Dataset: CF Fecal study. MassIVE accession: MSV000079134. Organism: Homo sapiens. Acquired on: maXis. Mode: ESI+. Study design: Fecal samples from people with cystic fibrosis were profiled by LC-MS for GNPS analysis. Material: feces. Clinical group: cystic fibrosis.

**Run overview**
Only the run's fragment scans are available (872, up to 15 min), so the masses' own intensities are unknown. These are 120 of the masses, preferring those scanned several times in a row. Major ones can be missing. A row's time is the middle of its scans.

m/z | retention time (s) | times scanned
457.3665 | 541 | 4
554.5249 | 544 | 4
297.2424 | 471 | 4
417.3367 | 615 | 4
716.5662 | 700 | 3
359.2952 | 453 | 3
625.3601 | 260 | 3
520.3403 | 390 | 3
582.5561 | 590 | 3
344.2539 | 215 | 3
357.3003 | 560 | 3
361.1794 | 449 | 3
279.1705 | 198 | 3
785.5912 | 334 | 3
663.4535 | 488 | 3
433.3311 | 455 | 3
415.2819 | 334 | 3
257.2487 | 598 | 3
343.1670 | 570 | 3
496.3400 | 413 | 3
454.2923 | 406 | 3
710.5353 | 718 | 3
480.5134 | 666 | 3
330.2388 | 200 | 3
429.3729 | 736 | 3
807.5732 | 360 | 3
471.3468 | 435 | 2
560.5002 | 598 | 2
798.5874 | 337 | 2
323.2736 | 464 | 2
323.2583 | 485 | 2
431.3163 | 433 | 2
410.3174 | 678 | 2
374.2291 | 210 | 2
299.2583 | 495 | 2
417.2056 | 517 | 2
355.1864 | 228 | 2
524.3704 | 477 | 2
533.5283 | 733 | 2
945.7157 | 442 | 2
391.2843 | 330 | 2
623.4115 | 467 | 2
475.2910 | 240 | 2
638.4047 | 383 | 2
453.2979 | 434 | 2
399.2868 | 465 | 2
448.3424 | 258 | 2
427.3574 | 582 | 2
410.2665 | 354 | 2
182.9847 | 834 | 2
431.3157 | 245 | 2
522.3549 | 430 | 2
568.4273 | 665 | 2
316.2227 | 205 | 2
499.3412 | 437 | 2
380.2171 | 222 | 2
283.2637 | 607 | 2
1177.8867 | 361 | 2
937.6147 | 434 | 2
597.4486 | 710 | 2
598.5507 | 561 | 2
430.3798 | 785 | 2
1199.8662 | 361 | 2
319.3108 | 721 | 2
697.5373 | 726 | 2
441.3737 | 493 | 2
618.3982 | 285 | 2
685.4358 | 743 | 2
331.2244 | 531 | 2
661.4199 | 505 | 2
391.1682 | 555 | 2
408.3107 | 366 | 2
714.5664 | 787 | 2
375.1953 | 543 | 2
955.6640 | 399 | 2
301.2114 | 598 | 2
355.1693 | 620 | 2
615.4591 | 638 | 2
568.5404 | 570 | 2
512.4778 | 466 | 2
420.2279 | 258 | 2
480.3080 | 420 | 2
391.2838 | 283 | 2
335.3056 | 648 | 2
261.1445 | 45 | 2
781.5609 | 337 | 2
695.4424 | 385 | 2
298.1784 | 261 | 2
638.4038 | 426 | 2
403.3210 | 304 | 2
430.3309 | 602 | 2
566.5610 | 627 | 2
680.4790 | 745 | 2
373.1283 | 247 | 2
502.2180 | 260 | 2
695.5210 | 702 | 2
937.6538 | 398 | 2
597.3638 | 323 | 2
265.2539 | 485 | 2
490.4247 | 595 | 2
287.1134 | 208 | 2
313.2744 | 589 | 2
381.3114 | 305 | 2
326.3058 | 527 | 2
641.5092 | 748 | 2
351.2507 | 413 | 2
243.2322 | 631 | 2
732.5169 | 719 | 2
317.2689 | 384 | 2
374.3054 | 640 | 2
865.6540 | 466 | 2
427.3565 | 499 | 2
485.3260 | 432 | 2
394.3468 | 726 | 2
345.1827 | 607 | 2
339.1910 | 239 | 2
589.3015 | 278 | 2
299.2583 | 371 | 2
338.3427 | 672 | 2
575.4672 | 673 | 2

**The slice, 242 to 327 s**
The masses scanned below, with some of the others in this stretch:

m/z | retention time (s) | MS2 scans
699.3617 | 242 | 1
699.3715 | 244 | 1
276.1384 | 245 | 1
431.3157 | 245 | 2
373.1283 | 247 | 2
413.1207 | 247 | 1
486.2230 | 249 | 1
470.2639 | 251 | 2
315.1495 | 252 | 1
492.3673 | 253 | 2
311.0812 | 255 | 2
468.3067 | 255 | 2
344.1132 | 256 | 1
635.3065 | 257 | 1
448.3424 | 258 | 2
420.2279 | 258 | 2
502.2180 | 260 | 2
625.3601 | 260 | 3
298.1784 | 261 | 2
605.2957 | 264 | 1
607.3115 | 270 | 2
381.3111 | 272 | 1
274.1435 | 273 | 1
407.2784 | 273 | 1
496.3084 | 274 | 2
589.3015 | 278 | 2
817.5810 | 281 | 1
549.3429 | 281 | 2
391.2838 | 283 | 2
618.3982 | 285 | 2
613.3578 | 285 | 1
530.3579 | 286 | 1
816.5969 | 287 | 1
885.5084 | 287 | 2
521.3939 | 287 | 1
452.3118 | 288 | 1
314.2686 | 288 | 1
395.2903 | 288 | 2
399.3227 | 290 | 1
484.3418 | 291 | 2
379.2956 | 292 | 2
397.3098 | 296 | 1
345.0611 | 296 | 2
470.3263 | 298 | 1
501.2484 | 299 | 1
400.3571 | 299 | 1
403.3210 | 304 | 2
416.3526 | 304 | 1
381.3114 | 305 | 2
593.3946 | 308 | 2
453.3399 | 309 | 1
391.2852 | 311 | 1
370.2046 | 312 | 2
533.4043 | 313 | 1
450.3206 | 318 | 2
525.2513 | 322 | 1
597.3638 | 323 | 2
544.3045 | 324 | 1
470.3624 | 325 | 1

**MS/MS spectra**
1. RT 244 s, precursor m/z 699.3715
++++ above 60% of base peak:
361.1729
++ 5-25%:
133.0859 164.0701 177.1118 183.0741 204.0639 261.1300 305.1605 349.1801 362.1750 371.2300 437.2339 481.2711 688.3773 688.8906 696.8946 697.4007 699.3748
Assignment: Formula candidates: C38H50F3N4O5+, score 0.34.

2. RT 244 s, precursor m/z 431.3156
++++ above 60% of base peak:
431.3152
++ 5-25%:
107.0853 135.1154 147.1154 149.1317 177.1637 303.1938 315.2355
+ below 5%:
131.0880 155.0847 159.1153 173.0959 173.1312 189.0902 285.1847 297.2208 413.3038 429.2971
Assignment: Best ion formula, uncertain: C27H43O4+.

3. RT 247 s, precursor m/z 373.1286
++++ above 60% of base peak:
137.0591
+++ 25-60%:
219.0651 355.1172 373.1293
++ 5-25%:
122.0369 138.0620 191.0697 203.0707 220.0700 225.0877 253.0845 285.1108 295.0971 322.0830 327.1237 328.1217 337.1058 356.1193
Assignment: C20H21O7+; most likely C20H20O7 as [M+H]+. No structure assigned. Confidence 0.83.
Peak assignments:
m/z 373.1293 C20H21O7+ (precursor)
m/z 355.1172 C20H19O6+ (H2O lost)
m/z 337.1058 C20H17O5+ (2 H2O lost)
m/z 327.1237 C19H19O5+ (CH2O2 lost)
m/z 295.0971 C18H15O4+ (C2H6O3 lost)
m/z 285.1108 C17H17O4+ (C3H4O3 lost)
m/z 253.0845 C16H13O3+ (C4H8O4 lost)
m/z 219.0651 C12H11O4+ (C8H10O3 lost)
m/z 203.0707 C12H11O3+ (C8H10O4 lost)
m/z 191.0697 C11H11O3+ (C9H10O4 lost)
m/z 137.0591 C8H9O2+

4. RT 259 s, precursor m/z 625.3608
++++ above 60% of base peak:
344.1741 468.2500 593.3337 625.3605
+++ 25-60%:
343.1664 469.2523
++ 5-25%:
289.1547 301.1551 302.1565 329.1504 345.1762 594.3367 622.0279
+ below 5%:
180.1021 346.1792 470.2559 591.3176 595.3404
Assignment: C34H49N4O7+; most likely C34H48N4O7 as [M+H]+. No structure assigned. Confidence 0.94. Class: Tetrapyrroles and derivatives.
Peak assignments:
m/z 625.3605 C34H49N4O7+ (precursor)
m/z 593.3337 C33H45N4O6+ (CH4O lost)
m/z 468.2500 C26H34N3O5+ (C8H15NO2 lost)
m/z 344.1741 C22H22N3O+
m/z 343.1664 C19H23N2O4+
m/z 329.1504 C18H21N2O4+
m/z 301.1551 C17H21N2O3+
m/z 289.1547 C16H21N2O3+

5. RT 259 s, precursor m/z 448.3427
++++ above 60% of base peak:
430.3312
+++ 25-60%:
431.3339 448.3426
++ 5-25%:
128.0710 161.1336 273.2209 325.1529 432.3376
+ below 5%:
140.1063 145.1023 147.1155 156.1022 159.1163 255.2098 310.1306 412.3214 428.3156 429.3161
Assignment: Composition C27H46NO4+; not identified further. Confidence 1.00. Class: Steroids and steroid derivatives.
Peak assignments:
m/z 448.3426 C27H46NO4+ (precursor)
m/z 430.3312 C27H44NO3+ (H2O lost)
m/z 273.2209 C19H29O+ (C8H17NO3 lost)
m/z 128.0710 C6H10NO2+

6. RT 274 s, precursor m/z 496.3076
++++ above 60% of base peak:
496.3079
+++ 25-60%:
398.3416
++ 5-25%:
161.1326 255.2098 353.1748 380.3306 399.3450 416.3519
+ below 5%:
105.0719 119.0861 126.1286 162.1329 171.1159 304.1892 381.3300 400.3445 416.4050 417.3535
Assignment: C27H46NO5S+; most likely C27H45NO5S as [M+H]+. No structure assigned. Confidence 0.94. Class: Steroids and steroid derivatives.
Structure candidates for C27H45NO5S [M+H]+, most likely first:
CC1CCC2(NC1)OC1CC3C4CCC5CC(OS(=O)(=O)O)CCC5(C)C4CCC3(C)C1C2C (in silico), p=0.19
none of these, p=0.81
Peak assignments:
m/z 496.3079 C27H46NO5S+ (precursor)
m/z 416.3519 C27H46NO2+ (SO3 lost)
m/z 398.3416 C27H44NO+ (H2O4S lost)
m/z 304.1892 C18H26NO3+ (C9H20O2S lost)
m/z 255.2098 C19H27+
m/z 171.1159 C13H15+
m/z 161.1326 C12H17+
m/z 126.1286 C8H16N+
m/z 119.0861 C9H11+

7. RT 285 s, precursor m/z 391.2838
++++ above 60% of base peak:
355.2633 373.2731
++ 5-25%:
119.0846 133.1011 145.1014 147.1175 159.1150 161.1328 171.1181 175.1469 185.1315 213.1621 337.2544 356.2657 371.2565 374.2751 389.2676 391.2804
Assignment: Composition C24H39O4+; not identified further. Confidence 1.00. Class: Steroids and steroid derivatives.
Peak assignments:
m/z 391.2804 C24H39O4+ (precursor)
m/z 373.2731 C24H37O3+ (H2O lost)
m/z 355.2633 C24H35O2+ (2 H2O lost)
m/z 337.2544 C24H33O+ (3 H2O lost)
m/z 185.1315 C14H17+
m/z 175.1469 C13H19+
m/z 161.1328 C12H17+
m/z 147.1175 C11H15+
m/z 145.1014 C11H13+
m/z 133.1011 C10H13+
m/z 119.0846 C9H11+

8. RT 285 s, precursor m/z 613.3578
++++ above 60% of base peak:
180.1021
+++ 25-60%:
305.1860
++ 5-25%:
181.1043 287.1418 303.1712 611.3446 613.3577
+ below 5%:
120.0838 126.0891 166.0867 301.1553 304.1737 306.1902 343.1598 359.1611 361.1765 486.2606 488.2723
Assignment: Best ion formula, uncertain: C33H49N4O7+. Confidence 0.70. Class: Tetrapyrroles and derivatives.
Peak assignments:
m/z 613.3577 C33H49N4O7+ (precursor)
m/z 359.1611 C19H23N2O5+
m/z 305.1860 C17H25N2O3+
m/z 303.1712 C17H23N2O3+
m/z 287.1418 C21H19O+
m/z 180.1021 C10H14NO2+

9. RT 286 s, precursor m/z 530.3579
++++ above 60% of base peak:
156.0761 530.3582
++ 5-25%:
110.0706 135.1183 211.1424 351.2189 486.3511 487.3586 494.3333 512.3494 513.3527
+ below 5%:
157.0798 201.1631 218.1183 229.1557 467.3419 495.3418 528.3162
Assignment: Likely His-DCA, CC(CCC(=O)NC(Cc1cnc[nH]1)C(=O)O)C1CCC2C3CCC4CC(O)CCC4(C)C3CC(O)C12C or a close isomer (C30H47N3O5, [M+H]+). Confidence 0.71. Class: Steroids and steroid derivatives.
Peak assignments:
m/z 530.3582 C30H48N3O5+ (precursor)
m/z 513.3527 C30H47N3O4+•
m/z 512.3494 C30H46N3O4+ (H2O lost)
m/z 229.1557 C11H21N2O3+
m/z 218.1183 C13H16NO2+
m/z 201.1631 C15H21+
m/z 156.0761 C6H10N3O2+
m/z 110.0706 C5H8N3+

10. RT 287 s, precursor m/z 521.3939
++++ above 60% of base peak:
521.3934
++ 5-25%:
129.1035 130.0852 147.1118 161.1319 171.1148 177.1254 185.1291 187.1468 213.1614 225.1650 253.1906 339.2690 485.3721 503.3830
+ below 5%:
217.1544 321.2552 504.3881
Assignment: Tentatively Lys-CDCA, CC(CCC(=O)NC(CCCCN)C(=O)O)C1CCC2C3C(O)CC4CC(O)CCC4(C)C3CCC12C or a related isomer (C30H52N2O5, [M+H]+). Confidence 0.66. Class: Steroids and steroid derivatives.
Structure candidates for C30H52N2O5 [M+H]+, most likely first:
Lys-CDCA, CC(CCC(=O)NC(CCCCN)C(=O)O)C1CCC2C3C(O)CC4CC(O)CCC4(C)C3CCC12C, p=0.09
CC(CCC(=O)NCCCCC(N)C(=O)O)C1CCC2C3C(O)CC4CC(O)CCC4(C)C3CCC12C (in silico), p=0.05
CC(CCC(=O)NCCCCCC(=O)NO)C1CCC2C3C(O)CC4CC(O)CCC4(C)C3CCC12C, p=0.05
CC(CCC(=O)NCCCCC(N)C(=O)O)C1CCC2C3CCC4CC(O)CCC4(C)C3CC(O)C12C, p=0.05
none of these, p=0.76
Peak assignments:
m/z 521.3934 C30H53N2O5+ (precursor)
m/z 503.3830 C30H51N2O4+ (H2O lost)
m/z 485.3721 C30H49N2O3+ (2 H2O lost)
m/z 321.2552 C19H33N2O2+
m/z 253.1906 C14H25N2O2+
m/z 225.1650 C17H21+
m/z 217.1544 C10H21N2O3+
m/z 187.1468 C14H19+
m/z 185.1291 C9H17N2O2+
m/z 161.1319 C12H17+
m/z 147.1118 C6H15N2O2+
m/z 130.0852 C6H12NO2+

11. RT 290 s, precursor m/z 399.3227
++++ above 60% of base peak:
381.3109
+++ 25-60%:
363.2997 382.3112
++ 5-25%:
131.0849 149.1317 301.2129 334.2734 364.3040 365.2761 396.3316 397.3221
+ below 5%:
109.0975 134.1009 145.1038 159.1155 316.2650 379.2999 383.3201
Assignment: C22H43N2O4+; most likely C22H42N2O4 as [M+H]+. No structure assigned. Confidence 0.84.
Peak assignments:
m/z 381.3109 C22H41N2O3+ (H2O lost)
m/z 363.2997 C22H39N2O2+ (2 H2O lost)
m/z 334.2734 C21H36NO2+
m/z 316.2650 C21H34NO+
m/z 301.2129 C15H29N2O4+ (C7H14 lost)
m/z 149.1317 C11H17+
m/z 131.0849 C10H11+

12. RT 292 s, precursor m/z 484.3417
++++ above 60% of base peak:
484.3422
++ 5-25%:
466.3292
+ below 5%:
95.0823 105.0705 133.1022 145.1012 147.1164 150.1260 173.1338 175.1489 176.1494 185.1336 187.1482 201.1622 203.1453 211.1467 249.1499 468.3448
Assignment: Best ion formula, uncertain: C30H46NO4+.

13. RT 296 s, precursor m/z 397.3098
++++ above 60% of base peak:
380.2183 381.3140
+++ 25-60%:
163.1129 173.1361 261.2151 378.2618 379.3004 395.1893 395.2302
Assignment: Best ion formula, uncertain: C27H41O2+. Some main peaks are unassigned, so the spectrum may be mixed.

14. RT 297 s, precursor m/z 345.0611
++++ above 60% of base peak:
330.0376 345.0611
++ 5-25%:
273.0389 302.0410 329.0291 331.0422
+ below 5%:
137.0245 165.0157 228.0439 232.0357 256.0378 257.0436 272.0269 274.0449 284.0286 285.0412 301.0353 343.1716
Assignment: C17H13O8+; most likely C17H12O8 as [M+H]+. No structure assigned. Confidence 0.97.
Structure candidates for C17H12O8 [M+H]+, most likely first:
5,3',4'-Trihydroxy-3-methoxy-6,7-methylenedioxyflavone, COc1c(-c2ccc(O)c(O)c2)oc2cc3c(c(O)c2c1=O)OCO3, p=0.48
Wharangin, COc1c(-c2ccc(O)c(O)c2)oc2c3c(cc(O)c2c1=O)OCO3, p=0.06
none of these, p=0.46
Peak assignments:
m/z 345.0611 C17H13O8+ (precursor)
m/z 330.0376 C16H10O8+•
m/z 329.0291 C16H9O8+ (CH4 lost)
m/z 301.0353 C15H9O7+ (C2H4O lost)
m/z 273.0389 C14H9O6+ (C3H4O2 lost)

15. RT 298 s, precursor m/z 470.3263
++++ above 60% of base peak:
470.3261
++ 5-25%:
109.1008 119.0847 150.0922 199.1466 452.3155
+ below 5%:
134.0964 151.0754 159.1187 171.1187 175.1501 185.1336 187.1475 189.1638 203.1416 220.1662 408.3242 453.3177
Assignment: Best ion formula, uncertain: C29H44NO4+. Confidence 0.56.
Peak assignments:
m/z 470.3261 C29H44NO4+ (precursor)
m/z 452.3155 C29H42NO3+ (H2O lost)
m/z 408.3242 C28H42NO+ (CH2O3 lost)
m/z 189.1638 C14H21+
m/z 187.1475 C14H19+
m/z 151.0754 C9H11O2+
m/z 150.0922 C9H12NO+
m/z 134.0964 C9H12N+
m/z 119.0847 C9H11+
m/z 109.1008 C8H13+

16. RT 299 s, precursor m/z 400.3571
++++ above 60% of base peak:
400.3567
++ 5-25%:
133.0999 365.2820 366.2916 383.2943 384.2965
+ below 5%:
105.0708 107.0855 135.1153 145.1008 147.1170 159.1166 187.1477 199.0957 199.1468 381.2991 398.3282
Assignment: By mass alone: 159.1166 C12H15+, 147.1170 C11H15+, 145.1008 C11H13+, 107.0855 C8H11+, 105.0708 C8H9+.

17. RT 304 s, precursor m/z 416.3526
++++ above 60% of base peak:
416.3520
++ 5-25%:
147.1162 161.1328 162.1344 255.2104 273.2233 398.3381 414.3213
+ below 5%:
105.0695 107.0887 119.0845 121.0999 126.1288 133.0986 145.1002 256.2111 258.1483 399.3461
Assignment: Composition C27H46NO2+; not identified further. A better scan would help confirm this.

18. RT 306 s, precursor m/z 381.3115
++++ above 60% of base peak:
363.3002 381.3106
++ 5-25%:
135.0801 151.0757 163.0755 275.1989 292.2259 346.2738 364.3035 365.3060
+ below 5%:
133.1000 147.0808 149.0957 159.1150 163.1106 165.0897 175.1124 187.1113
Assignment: Best ion formula, uncertain: C22H41N2O3+. Confidence 0.55.
Peak assignments:
m/z 381.3106 C22H41N2O3+ (precursor)
m/z 363.3002 C22H39N2O2+ (H2O lost)
m/z 346.2738 C22H36NO2+ (H2O + NH3 lost)
m/z 292.2259 C18H30NO2+ (C4H11NO lost)
m/z 163.0755 C10H11O2+
m/z 151.0757 C9H11O2+
m/z 147.0808 C10H11O+
m/z 135.0801 C9H11O+

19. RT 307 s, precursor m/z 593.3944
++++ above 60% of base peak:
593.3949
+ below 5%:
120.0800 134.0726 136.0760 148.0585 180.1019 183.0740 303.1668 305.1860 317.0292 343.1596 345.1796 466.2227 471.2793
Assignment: By mass alone: 136.0760 C8H10NO+, 120.0800 C8H10N+.

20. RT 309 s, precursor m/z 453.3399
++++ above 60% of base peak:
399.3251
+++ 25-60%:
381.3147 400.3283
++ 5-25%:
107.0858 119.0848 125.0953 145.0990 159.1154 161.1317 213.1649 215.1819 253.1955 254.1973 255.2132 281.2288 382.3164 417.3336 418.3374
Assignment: Formula candidates: C27H49O3S+, score 0.70. Assuming C27H49O3S+: assigned product ions: 417.3336 C27H45O3+, 399.3251 C27H43O2+, 381.3147 C27H41O+, 281.2288 C18H33S+, 255.2132 C16H31S+, 215.1819 C13H27S+, 213.1649 C16H21+, 161.1317 C12H17+, 125.0953 C8H13O+, 119.0848 C9H11+, 107.0858 C8H11+.

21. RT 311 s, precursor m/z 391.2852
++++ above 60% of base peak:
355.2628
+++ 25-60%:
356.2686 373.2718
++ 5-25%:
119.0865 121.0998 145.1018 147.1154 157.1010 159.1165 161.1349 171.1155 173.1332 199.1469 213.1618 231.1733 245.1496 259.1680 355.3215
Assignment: Composition C24H39O4+; not identified further. Confidence 1.00. Class: Steroids and steroid derivatives.
Peak assignments:
m/z 373.2718 C24H37O3+ (H2O lost)
m/z 355.2628 C24H35O2+ (2 H2O lost)
m/z 259.1680 C17H23O2+ (C7H16O2 lost)
m/z 231.1733 C16H23O+ (C8H16O3 lost)
m/z 199.1469 C15H19+ (C9H20O4 lost)
m/z 173.1332 C13H17+
m/z 159.1165 C12H15+
m/z 157.1010 C12H13+
m/z 145.1018 C11H13+
m/z 119.0865 C9H11+

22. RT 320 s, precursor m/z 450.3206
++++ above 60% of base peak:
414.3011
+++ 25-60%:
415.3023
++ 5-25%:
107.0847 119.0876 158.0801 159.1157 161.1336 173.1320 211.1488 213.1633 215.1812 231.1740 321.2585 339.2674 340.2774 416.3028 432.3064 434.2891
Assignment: Glycoursodeoxycholic acid, CC(CCC(=O)NCC(=O)O)C1CCC2C3C(O)CC4CC(O)CCC4(C)C3CCC12C or a close isomer (C26H43NO5, [M+H]+). Confidence 0.92. Class: Steroids and steroid derivatives.
Peak assignments:
m/z 434.2891 C25H40NO5+ (CH4 lost)
m/z 414.3011 C26H40NO3+ (2 H2O lost)
m/z 339.2674 C24H35O+
m/z 321.2585 C24H33+
m/z 231.1740 C16H23O+
m/z 213.1633 C16H21+
m/z 211.1488 C16H19+
m/z 173.1320 C13H17+
m/z 158.0801 C7H12NO3+
m/z 107.0847 C8H11+

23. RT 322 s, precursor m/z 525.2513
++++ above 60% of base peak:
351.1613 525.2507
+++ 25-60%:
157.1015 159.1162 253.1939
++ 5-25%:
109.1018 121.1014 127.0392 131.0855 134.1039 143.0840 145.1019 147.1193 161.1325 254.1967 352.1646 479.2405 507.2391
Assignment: C27H41O8S+; most likely C27H40O8S as [M+H]+. No structure assigned. Confidence 0.78.
Structure candidates for C27H40O8S [M+H]+, most likely first:
CC1C2C(CC3C4CC=C5CC(OS(=O)(=O)O)CCC5(C)C4CCC32C)OC12CCC(C(=O)O)CO2 (in silico), p=0.11
CC1C2C(CC3C4CC=C5CC(OS(=O)(=O)O)CCC5(C)C4CCC32C)OC12CCC(C)(C(=O)O)O2 (in silico), p=0.03
none of these, p=0.86
Peak assignments:
m/z 525.2507 C27H41O8S+ (precursor)
m/z 507.2391 C27H39O7S+ (H2O lost)
m/z 351.1613 C19H27O4S+ (C8H14O4 lost)
m/z 253.1939 C19H25+
m/z 161.1325 C12H17+
m/z 159.1162 C12H15+
m/z 157.1015 C12H13+
m/z 147.1193 C8H19S+
m/z 145.1019 C11H13+
m/z 131.0855 C10H11+
m/z 127.0392 C6H7O3+
m/z 121.1014 C9H13+
m/z 109.1018 C8H13+

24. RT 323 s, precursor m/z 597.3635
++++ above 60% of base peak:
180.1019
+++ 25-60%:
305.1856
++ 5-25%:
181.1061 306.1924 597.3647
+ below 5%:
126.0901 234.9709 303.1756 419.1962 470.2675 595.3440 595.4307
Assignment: Likely Stercobilinogen, CCC1C(=O)NC(Cc2[nH]c(Cc3[nH]c(CC4NC(=O)C(C)C4CC)c(C)c3CCC(=O)O)c(CCC(=O)O)c2C)C1C (C33H48N4O6, [M+H]+). Confidence 0.72.
Structure candidates for C33H48N4O6 [M+H]+, most likely first:
Stercobilinogen, CCC1C(=O)NC(Cc2[nH]c(Cc3[nH]c(CC4NC(=O)C(C)C4CC)c(C)c3CCC(=O)O)c(CCC(=O)O)c2C)C1C, p=0.72
none of these, p=0.28
Peak assignments:
m/z 597.3647 C33H49N4O6+ (precursor)
m/z 306.1924 C14H28NO6+
m/z 305.1856 C17H25N2O3+
m/z 303.1756 C22H23O+
m/z 180.1019 C10H14NO2+

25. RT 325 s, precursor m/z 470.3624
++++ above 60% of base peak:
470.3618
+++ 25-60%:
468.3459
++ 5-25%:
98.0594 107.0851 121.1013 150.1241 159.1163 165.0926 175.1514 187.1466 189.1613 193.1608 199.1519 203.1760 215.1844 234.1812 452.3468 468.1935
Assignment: Best ion formula, uncertain: C30H48NO3+.

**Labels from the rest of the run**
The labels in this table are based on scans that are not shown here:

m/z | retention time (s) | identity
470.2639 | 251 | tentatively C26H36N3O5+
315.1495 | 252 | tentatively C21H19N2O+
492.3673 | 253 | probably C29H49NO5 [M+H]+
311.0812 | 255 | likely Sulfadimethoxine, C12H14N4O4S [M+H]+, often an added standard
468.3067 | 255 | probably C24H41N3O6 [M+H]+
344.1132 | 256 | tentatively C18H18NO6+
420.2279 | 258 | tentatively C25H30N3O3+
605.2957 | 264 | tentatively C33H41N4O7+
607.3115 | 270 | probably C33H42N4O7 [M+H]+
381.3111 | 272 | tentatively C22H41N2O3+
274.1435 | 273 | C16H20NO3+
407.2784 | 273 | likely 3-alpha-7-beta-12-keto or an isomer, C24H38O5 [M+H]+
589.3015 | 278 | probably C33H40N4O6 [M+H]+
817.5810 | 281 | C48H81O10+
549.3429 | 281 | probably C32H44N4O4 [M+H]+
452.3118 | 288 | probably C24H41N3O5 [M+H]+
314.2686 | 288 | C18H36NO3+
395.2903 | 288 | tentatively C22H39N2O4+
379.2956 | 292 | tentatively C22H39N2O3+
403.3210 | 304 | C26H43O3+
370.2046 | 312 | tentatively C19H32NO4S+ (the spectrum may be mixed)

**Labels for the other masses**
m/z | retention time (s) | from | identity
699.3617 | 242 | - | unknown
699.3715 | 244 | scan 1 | unknown
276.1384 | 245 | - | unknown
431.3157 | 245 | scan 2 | tentatively C27H43O4+
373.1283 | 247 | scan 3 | probably C20H20O7 [M+H]+
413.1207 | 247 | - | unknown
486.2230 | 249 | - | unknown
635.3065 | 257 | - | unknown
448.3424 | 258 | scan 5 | C27H46NO4+
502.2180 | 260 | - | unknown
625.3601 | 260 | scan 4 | probably C34H48N4O7 [M+H]+
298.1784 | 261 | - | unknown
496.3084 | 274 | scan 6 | probably C27H45NO5S [M+H]+
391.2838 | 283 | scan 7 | C24H39O4+
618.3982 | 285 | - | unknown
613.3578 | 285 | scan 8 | tentatively C33H49N4O7+
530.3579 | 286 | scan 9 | likely His-DCA or an isomer, C30H47N3O5 [M+H]+
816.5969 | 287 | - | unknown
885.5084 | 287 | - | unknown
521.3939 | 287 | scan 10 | tentatively Lys-CDCA or an isomer, C30H52N2O5 [M+H]+
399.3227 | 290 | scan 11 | probably C22H42N2O4 [M+H]+
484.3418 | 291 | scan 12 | tentatively C30H46NO4+
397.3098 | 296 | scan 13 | tentatively C27H41O2+ (the spectrum may be mixed)
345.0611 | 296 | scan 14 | probably C17H12O8 [M+H]+
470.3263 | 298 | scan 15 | tentatively C29H44NO4+
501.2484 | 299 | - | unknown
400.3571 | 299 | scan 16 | unknown
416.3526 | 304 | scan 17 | probably C27H46NO2+
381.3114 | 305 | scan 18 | tentatively C22H41N2O3+
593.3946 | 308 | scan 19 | unknown
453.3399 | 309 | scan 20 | unknown
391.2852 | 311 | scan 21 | C24H39O4+
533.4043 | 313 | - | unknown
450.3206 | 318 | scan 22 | Glycoursodeoxycholic acid or an isomer, C26H43NO5 [M+H]+
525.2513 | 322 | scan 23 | probably C27H40O8S [M+H]+
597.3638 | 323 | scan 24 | likely Stercobilinogen, C33H48N4O6 [M+H]+
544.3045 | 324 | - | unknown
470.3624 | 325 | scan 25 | tentatively C30H48NO3+